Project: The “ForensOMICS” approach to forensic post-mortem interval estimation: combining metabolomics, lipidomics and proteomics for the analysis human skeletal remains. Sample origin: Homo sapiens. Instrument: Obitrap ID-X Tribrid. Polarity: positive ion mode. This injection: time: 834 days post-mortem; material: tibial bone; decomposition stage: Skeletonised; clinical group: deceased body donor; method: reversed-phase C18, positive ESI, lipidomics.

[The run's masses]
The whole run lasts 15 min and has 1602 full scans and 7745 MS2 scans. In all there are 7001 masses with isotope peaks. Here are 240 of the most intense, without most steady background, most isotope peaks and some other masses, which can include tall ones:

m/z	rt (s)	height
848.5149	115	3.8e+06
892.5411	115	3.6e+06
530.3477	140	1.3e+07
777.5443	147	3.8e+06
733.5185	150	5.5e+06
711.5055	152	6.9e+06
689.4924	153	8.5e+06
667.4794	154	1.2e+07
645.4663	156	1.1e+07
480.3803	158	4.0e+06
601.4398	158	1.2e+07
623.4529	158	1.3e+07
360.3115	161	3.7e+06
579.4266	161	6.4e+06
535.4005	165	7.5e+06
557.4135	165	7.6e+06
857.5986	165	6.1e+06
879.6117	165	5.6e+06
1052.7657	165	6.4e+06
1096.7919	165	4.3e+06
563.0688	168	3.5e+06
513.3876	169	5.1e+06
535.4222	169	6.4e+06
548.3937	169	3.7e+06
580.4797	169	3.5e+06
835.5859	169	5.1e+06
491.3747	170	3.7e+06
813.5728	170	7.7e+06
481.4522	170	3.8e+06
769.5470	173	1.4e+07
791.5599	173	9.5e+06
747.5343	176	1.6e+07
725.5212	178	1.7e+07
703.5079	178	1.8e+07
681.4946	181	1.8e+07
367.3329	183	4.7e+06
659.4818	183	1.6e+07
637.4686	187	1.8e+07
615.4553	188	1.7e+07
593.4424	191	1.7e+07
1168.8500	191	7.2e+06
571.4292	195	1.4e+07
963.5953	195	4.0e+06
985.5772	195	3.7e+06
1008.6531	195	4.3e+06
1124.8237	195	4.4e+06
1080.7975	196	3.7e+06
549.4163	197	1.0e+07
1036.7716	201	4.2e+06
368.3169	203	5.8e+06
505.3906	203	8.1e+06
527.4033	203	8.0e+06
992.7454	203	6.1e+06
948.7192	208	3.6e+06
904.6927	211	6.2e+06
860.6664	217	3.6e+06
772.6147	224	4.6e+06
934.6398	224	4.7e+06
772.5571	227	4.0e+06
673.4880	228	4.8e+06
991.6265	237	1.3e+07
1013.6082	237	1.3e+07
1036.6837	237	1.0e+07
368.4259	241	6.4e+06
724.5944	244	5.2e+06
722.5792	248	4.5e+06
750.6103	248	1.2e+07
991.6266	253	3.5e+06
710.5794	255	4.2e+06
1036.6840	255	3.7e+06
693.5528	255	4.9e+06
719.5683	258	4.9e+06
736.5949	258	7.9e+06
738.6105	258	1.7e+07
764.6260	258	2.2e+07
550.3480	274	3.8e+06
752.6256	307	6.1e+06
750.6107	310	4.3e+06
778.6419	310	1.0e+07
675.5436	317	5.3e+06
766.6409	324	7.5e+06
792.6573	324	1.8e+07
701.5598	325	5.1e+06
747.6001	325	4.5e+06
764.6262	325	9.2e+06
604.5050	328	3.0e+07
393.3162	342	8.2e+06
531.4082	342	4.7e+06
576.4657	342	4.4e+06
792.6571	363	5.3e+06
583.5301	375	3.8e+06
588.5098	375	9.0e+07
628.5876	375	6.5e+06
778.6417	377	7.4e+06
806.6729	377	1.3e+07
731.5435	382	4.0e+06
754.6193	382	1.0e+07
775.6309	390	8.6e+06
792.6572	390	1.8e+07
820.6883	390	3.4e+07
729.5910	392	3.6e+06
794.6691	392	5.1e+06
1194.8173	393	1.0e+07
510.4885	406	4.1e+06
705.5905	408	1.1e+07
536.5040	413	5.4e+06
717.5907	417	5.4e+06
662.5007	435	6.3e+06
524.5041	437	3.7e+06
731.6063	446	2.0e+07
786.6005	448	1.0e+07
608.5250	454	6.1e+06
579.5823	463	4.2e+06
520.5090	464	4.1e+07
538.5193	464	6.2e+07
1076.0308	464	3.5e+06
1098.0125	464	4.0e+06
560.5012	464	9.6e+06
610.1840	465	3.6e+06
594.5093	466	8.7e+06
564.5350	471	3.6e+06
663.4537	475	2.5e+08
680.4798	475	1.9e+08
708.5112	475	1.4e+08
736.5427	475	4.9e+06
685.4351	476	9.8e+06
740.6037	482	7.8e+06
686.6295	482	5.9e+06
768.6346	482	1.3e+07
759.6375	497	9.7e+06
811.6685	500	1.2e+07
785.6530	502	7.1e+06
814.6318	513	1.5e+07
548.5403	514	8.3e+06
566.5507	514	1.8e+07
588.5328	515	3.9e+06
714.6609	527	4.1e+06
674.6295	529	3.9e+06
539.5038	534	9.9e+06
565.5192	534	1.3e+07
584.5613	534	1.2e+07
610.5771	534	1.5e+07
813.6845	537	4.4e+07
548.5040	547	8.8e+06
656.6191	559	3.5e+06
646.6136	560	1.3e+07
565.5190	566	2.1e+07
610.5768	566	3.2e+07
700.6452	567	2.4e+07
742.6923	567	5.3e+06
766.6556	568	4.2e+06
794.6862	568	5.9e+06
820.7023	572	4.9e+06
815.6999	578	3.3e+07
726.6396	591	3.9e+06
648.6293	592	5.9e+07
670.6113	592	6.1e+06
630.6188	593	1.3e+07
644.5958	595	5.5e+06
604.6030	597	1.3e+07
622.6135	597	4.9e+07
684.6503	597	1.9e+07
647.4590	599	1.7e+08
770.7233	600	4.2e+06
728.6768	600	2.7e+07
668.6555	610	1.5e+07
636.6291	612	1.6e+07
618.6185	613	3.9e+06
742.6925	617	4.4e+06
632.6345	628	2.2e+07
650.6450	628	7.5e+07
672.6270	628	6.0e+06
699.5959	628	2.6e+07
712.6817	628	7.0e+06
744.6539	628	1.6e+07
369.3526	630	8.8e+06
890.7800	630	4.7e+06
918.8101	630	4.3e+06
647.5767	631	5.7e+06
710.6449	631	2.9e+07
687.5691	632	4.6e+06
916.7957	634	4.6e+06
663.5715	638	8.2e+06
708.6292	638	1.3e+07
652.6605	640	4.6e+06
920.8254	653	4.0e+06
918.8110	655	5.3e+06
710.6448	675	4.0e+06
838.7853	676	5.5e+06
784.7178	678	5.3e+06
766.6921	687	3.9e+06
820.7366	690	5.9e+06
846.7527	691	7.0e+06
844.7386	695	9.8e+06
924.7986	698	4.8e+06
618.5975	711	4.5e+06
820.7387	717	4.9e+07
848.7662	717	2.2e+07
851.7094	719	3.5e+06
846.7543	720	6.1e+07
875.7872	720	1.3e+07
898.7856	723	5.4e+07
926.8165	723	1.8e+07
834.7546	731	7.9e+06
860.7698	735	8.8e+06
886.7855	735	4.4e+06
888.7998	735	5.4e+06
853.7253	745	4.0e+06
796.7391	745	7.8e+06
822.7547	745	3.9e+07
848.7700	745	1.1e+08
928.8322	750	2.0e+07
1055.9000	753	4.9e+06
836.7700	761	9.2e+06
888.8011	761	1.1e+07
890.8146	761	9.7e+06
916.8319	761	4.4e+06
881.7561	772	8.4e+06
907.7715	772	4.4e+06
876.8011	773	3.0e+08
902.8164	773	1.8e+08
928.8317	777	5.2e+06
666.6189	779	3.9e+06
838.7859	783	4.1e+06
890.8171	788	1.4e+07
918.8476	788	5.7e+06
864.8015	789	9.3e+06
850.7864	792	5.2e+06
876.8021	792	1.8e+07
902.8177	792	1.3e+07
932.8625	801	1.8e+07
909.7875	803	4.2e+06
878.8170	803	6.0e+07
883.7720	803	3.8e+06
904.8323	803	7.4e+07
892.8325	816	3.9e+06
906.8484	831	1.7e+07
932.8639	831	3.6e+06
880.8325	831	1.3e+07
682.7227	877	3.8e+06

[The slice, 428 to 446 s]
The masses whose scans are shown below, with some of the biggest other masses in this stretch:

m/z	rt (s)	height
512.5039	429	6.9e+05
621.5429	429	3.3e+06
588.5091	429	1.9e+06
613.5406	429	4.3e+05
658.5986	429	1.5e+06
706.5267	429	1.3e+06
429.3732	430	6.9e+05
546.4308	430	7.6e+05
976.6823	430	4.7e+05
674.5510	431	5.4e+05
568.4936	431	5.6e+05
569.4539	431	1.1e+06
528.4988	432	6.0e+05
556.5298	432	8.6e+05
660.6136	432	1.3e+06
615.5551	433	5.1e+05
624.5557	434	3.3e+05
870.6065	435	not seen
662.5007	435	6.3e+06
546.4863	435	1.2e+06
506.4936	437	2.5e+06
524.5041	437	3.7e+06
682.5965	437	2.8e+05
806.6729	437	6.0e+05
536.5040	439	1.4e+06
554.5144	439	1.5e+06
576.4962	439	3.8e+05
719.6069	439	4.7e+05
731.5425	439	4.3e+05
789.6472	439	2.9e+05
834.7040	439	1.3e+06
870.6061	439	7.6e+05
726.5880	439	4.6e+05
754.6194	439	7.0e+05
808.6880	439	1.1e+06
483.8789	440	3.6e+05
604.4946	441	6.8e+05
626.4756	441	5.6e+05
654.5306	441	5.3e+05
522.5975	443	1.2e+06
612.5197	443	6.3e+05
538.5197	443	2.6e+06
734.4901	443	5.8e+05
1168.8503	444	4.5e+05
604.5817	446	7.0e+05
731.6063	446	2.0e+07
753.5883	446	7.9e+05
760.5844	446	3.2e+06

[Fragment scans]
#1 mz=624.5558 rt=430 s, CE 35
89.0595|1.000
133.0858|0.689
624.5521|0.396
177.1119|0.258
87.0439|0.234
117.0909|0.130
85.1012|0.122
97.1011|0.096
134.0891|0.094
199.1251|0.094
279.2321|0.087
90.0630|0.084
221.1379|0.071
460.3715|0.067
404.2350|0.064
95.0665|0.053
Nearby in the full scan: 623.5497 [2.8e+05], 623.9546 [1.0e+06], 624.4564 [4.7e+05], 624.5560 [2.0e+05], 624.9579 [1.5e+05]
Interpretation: Low-mass fragments fit 117.0909 C6H13O2+, 97.1011 C7H13+, 89.0595 C4H9O2+, 87.0439 C4H7O2+, 85.1012 C6H13+. Often a marker: 89.0595 (polyethylene glycol unit); isomers are possible. The spectrum may be mixed.

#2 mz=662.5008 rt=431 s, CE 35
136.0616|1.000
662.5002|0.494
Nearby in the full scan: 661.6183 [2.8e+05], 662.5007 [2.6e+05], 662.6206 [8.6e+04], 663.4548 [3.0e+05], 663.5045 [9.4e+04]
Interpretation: Ion formula probably C40H64N5O3+.
Peak formulas, by exact mass:
  662.5002 = C40H64N5O3+ (precursor)
  136.0616 = C5H6N5+

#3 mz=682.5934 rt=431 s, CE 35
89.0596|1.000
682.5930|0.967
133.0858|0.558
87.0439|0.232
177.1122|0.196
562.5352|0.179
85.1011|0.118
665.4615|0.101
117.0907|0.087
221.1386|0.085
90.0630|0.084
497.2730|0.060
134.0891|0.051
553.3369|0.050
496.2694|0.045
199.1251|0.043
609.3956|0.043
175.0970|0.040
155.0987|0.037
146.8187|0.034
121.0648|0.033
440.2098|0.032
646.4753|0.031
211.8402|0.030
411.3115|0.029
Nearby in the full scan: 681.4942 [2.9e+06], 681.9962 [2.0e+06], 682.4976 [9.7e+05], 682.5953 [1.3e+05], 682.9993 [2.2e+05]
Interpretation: Low-mass fragments fit 117.0907 C6H13O2+, 89.0596 C4H9O2+, 87.0439 C4H7O2+, 85.1011 C6H13+. Often a marker: 89.0596 (polyethylene glycol unit); isomers are possible. The spectrum may be mixed.

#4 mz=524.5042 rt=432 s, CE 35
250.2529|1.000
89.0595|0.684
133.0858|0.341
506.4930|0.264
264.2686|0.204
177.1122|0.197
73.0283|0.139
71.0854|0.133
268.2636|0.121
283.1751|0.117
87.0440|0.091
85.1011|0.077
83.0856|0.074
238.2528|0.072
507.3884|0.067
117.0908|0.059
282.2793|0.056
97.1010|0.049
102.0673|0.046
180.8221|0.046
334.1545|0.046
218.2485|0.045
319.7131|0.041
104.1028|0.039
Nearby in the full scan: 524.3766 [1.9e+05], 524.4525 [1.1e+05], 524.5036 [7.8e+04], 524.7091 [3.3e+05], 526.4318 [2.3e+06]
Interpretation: [M+H]+ of Cer 33:1;O2, C33H65NO3.
Peak formulas, by exact mass:
  506.4930 = C33H64NO2+ loss of H2O
  282.2793 = C18H36NO+
  268.2636 = C17H34NO+
  264.2686 = C18H34N+
  250.2529 = C17H32N+
  238.2528 = C16H32N+
  117.0908 = C6H13O2+
  97.1010 = C7H13+
  87.0440 = C4H7O2+
  85.1011 = C6H13+
  83.0856 = C6H11+
  73.0283 = C3H5O2+
  71.0854 = C5H11+

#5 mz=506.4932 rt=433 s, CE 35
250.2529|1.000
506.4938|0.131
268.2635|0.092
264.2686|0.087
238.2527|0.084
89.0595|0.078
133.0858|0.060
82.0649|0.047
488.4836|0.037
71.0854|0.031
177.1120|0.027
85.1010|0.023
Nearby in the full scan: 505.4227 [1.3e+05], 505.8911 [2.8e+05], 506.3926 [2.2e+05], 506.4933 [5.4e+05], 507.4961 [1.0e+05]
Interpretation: Elutes with scan 4, and together they fit one molecule, C33H65NO3, as [M+H]+ there and [M+H-H2O]+ here. That would make the ion C33H64NO2+.
Peak formulas, by exact mass:
  506.4938 = C33H64NO2+ (precursor)
  268.2635 = C17H34NO+
  264.2686 = C18H34N+
  250.2529 = C17H32N+
  238.2527 = C16H32N+
  82.0649 = C5H8N+

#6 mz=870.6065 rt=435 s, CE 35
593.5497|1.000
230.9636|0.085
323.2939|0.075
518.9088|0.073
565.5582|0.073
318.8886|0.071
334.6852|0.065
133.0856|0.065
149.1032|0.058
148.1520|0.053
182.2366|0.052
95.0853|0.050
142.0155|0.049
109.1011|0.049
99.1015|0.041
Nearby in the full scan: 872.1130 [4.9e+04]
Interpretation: [M+NH4]+ of PI 35:0, C44H85O13P (rule-based lipid annotation). Only the total of carbons and double bonds is known.
Peak formulas, by exact mass:
  593.5497 = C38H73O4+
  323.2939 = C21H39O2+
  109.1011 = C8H13+
  95.0853 = C7H11+

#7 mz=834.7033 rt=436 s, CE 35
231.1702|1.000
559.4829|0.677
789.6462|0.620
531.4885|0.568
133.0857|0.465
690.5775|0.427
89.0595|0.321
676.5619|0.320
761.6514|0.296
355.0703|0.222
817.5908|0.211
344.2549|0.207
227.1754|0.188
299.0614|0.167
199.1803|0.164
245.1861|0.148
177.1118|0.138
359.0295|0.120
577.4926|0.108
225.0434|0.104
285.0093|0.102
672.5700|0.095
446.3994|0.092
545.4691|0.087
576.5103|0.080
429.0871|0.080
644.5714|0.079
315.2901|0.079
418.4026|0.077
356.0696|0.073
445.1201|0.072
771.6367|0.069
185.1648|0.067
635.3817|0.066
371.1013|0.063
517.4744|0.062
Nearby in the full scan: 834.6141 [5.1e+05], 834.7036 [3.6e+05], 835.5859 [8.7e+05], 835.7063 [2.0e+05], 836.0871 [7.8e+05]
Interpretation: Reads as siloxane background ion. This scan alone may not settle the call. The spectrum may be mixed.

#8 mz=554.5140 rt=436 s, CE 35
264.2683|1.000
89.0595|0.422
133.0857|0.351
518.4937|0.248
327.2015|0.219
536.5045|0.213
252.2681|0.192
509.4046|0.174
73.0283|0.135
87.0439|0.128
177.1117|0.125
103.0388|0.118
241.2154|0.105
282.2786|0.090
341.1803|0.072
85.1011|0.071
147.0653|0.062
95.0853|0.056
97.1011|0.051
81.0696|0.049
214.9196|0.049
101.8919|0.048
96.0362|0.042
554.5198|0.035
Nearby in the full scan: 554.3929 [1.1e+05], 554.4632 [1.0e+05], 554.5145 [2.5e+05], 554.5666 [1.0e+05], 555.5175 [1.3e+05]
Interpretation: Likely formula C34H67NO4 ([M+H]+, ion C34H68NO4+). The spectrum may be mixed.
Peak formulas, by exact mass:
  554.5198 = C34H68NO4+ (precursor)
  536.5045 = C34H66NO3+ loss of H2O
  518.4937 = C34H64NO2+ loss of 2 H2O
  282.2786 = C18H36NO+
  264.2683 = C18H34N+
  252.2681 = C17H34N+
  241.2154 = C15H29O2+
  147.0653 = C6H11O4+
  103.0388 = C4H7O3+
  97.1011 = C7H13+
  95.0853 = C7H11+
  87.0439 = C4H7O2+
  85.1011 = C6H13+
  81.0696 = C6H9+
  73.0283 = C3H5O2+

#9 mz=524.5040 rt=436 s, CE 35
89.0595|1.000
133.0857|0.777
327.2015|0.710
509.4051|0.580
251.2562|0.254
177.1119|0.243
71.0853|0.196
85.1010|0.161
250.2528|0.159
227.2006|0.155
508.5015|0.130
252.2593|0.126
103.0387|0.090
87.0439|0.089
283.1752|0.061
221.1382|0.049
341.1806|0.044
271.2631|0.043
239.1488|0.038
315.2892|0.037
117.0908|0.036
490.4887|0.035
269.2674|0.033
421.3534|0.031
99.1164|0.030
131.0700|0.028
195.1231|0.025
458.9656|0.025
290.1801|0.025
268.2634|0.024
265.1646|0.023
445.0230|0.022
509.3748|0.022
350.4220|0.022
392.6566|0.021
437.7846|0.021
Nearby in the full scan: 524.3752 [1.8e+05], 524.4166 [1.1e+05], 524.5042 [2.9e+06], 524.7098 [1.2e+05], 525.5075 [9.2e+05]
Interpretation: Probably Cer 33:1;O2, C33H65NO3, as [M+H]+. This scan alone may not settle the call.
Peak formulas, by exact mass:
  271.2631 = C17H35O2+
  250.2528 = C17H32N+
  227.2006 = C14H27O2+
  103.0387 = C4H7O3+
  87.0439 = C4H7O2+
  85.1010 = C6H13+
  71.0853 = C5H11+

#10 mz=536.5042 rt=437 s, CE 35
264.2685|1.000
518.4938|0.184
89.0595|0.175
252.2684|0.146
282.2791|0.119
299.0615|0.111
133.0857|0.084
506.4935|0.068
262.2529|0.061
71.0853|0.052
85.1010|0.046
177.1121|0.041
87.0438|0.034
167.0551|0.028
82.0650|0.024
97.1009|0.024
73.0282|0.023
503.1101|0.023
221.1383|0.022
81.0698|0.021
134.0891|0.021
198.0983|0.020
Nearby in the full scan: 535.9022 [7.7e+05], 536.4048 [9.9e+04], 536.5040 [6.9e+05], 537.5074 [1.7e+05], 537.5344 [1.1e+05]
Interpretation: Elutes with scan 8, and the two masses fit one molecule, C34H67NO4, as [M+H]+ there and [M+H-H2O]+ here. Without that clue: Tentatively the lipid Cer 34:2;O2 (C34H65NO3, [M+H]+). The spectrum may be mixed.
Peak formulas, by exact mass:
  518.4938 = C34H64NO2+ loss of H2O
  506.4935 = C33H64NO2+ loss of CH2O
  282.2791 = C18H36NO+
  264.2685 = C18H34N+
  262.2529 = C18H32N+
  252.2684 = C17H34N+
  85.1010 = C6H13+
  71.0853 = C5H11+

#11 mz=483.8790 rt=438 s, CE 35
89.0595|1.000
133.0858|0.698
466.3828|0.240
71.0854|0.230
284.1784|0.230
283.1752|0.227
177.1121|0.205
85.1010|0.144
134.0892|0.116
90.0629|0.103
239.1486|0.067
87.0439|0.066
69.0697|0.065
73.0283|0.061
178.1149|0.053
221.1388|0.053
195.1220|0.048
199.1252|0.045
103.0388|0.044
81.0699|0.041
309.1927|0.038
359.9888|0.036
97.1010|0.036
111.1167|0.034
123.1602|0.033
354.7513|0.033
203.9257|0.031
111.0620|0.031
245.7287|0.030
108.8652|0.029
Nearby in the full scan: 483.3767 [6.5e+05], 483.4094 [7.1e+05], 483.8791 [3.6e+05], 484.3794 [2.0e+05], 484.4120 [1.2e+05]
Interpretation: Low-mass fragments fit 89.0595 C4H9O2+, 87.0439 C4H7O2+, 85.1010 C6H13+, 73.0283 C3H5O2+, 71.0854 C5H11+, 69.0697 C5H9+. Often a marker: 89.0595 (polyethylene glycol unit); isomers are possible. The spectrum may be mixed.

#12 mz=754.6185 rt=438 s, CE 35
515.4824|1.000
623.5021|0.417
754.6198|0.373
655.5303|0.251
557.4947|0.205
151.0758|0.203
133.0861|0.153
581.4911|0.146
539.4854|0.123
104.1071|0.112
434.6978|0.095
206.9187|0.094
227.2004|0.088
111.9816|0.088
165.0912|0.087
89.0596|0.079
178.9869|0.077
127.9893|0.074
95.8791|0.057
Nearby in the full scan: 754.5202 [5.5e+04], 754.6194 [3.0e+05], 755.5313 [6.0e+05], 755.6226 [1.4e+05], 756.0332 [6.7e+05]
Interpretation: Ion formula probably C44H84NO8+. This scan alone may not settle the call.
Peak formulas, by exact mass:
  754.6198 = C44H84NO8+ (precursor)
  655.5303 = C42H71O5+
  623.5021 = C41H67O4+
  515.4824 = C35H63O2+
  227.2004 = C14H27O2+
  165.0912 = C10H13O2+
  151.0758 = C9H11O2+

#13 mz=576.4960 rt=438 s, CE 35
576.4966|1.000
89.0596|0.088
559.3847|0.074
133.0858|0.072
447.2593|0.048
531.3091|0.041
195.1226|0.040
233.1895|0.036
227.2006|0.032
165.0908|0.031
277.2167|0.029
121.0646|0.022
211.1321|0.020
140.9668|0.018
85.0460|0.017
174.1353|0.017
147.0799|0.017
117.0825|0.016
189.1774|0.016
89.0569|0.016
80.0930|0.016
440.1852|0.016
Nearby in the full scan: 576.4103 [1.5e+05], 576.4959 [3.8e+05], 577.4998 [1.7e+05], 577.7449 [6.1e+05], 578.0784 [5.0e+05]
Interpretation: Comes out with scan 8, and together they fit one molecule, C34H67NO4, as [M+H]+ there and [M+Na]+ here. Probably Cer 34:1;O3, C34H67NO4, as [M+Na]+. This ion alone may not settle the call.
Peak formulas, by exact mass:
  576.4966 = C34H67NNaO4+ (precursor)
  277.2167 = C18H29O2+
  233.1895 = C16H25O+
  227.2006 = C14H27O2+
  211.1321 = C12H19O3+
  165.0908 = C10H13O2+
  147.0799 = C10H11O+
  121.0646 = C8H9O+

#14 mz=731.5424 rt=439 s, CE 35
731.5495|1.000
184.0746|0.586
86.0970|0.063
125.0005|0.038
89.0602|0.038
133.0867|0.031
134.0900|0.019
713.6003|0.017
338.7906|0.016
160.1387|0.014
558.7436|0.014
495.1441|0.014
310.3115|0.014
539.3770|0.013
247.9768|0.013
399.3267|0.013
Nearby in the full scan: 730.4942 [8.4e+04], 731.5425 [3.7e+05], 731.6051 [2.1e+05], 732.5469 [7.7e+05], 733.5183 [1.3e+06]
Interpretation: Ion formula probably C40H77NO8P+.

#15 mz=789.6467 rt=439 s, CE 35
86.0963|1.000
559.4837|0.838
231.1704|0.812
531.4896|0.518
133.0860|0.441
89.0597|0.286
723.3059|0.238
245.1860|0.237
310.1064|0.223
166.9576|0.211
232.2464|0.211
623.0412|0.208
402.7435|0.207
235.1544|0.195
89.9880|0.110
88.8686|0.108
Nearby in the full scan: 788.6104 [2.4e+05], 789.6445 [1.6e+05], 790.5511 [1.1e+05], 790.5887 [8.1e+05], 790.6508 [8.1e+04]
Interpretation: Low-mass fragments fit 89.0597 C4H9O2+, 86.0963 C5H12N+. Often a marker: 89.0597 (polyethylene glycol unit), 86.0963 (leucine or isoleucine immonium); isomers are possible.

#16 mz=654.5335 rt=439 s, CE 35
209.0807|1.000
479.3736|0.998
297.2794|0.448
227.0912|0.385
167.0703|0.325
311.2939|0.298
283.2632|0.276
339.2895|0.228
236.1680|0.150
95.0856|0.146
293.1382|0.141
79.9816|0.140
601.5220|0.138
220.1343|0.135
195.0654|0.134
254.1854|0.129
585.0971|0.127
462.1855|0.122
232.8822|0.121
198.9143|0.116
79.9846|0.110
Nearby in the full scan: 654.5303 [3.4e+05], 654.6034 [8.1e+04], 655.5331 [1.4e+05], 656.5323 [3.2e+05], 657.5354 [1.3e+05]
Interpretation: Low-mass fragments fit 167.0703 C9H11O3+, 95.0856 C7H11+.

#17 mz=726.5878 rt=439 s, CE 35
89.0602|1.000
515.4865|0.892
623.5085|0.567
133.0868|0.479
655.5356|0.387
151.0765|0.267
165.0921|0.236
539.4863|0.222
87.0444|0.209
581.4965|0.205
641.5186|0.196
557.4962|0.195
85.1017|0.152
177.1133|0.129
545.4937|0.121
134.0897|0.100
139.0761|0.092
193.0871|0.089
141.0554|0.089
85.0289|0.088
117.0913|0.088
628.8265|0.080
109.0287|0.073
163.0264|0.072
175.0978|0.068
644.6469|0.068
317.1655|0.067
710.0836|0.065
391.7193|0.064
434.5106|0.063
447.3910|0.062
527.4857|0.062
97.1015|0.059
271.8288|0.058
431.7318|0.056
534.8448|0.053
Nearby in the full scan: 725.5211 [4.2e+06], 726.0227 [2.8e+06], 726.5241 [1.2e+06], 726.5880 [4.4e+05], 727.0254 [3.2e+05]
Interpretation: Ion formula probably C42H80NO8+. The spectrum may be mixed.

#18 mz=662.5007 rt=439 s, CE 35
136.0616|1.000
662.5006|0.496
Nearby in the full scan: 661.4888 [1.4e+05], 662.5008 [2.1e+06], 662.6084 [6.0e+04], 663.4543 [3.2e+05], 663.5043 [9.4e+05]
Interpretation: Ion formula probably C40H64N5O3+.
Peak formulas, by exact mass:
  662.5006 = C40H64N5O3+ (precursor)
  136.0616 = C5H6N5+

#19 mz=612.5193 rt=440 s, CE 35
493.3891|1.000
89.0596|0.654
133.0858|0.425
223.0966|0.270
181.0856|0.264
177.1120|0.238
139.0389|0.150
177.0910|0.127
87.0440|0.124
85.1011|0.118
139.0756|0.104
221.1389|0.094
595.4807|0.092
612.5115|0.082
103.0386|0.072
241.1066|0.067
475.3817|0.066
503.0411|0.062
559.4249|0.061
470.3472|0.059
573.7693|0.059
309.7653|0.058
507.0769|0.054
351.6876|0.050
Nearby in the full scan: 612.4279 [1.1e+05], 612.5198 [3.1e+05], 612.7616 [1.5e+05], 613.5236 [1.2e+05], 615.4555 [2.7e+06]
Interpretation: Low-mass fragments fit 139.0756 C8H11O2+, 139.0389 C7H7O3+, 103.0386 C4H7O3+, 89.0596 C4H9O2+, 87.0440 C4H7O2+, 85.1011 C6H13+. Often a marker: 89.0596 (polyethylene glycol unit); isomers are possible. The spectrum may be mixed.

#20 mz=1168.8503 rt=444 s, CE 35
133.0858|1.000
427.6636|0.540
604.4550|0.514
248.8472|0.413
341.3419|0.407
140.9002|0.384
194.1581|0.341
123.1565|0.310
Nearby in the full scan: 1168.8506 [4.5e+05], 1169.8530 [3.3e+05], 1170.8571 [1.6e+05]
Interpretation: Ion formula probably C58H122NO21+. Much of the strong signal is not assigned to this ion.

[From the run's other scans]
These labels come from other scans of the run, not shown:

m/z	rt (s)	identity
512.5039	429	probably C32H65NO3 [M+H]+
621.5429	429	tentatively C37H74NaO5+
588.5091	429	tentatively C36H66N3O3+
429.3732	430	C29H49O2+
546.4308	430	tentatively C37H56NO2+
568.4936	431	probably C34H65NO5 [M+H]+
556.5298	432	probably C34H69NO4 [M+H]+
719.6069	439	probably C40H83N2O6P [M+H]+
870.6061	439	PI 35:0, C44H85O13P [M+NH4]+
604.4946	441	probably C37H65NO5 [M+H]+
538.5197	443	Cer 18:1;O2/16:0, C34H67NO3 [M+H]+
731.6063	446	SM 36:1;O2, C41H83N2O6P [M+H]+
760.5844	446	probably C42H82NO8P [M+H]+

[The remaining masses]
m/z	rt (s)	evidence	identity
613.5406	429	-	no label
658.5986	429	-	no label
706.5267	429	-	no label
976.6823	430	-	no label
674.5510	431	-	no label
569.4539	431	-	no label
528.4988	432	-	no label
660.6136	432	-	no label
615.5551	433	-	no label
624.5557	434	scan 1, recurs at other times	no label (perhaps background, or a peak's tail)
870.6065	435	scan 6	PI 35:0, C44H85O13P [M+NH4]+ (not in the survey scan, so doubtful)
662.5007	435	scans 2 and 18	tentatively C40H64N5O3+
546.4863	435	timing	probably [M+Na]+ of the molecule that gives 524.5041 (Cer 33:1;O2)
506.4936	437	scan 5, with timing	probably [M+H-H2O]+ of the molecule that gives 524.5041 (Cer 33:1;O2)
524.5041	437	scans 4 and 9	Cer 33:1;O2, C33H65NO3 [M+H]+
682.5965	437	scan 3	no label
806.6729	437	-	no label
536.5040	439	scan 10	tentatively Cer 34:2;O2, C34H65NO3 [M+H]+ (the spectrum may be mixed)
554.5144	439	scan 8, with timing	probably [M+H]+ of the molecule that gives 576.4962 (likely Cer 34:1;O3)
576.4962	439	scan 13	likely Cer 34:1;O3, C34H67NO4 [M+Na]+
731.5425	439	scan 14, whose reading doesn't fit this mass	no label
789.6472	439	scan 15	no label
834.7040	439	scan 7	probably a siloxane background ion
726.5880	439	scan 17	tentatively C42H80NO8+ (the spectrum may be mixed)
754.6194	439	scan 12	tentatively C44H84NO8+
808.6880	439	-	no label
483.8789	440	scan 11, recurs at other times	no label (perhaps background, or a peak's tail)
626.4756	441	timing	probably [M+Na]+ of the molecule that gives 604.4946 (C37H65NO5)
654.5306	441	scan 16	no label
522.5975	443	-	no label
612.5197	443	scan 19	no label
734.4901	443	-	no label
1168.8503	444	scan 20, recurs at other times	tentatively C58H122NO21+ (the spectrum may be mixed) (perhaps background, or a peak's tail)
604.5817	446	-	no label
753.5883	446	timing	probably [M+Na]+ of the molecule that gives 731.6063 (SM 36:1;O2)

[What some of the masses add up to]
- At 437 s, 3 masses probably come from one molecule, Cer 33:1;O2 (C33H65NO3): 524.5041 [M+H]+, 546.4863 [M+Na]+ and 506.4936 [M+H-H2O]+.
- At 439 s, 2 masses probably come from one molecule, likely Cer 34:1;O3 (C34H67NO4): 576.4962 [M+Na]+ and 554.5144 [M+H]+.
- At 441 s, 2 masses probably come from one molecule, C37H65NO5: 604.4946 [M+H]+ and 626.4756 [M+Na]+.
- At 446 s, 2 masses probably come from one molecule, SM 36:1;O2 (C41H83N2O6P): 731.6063 [M+H]+ and 753.5883 [M+Na]+.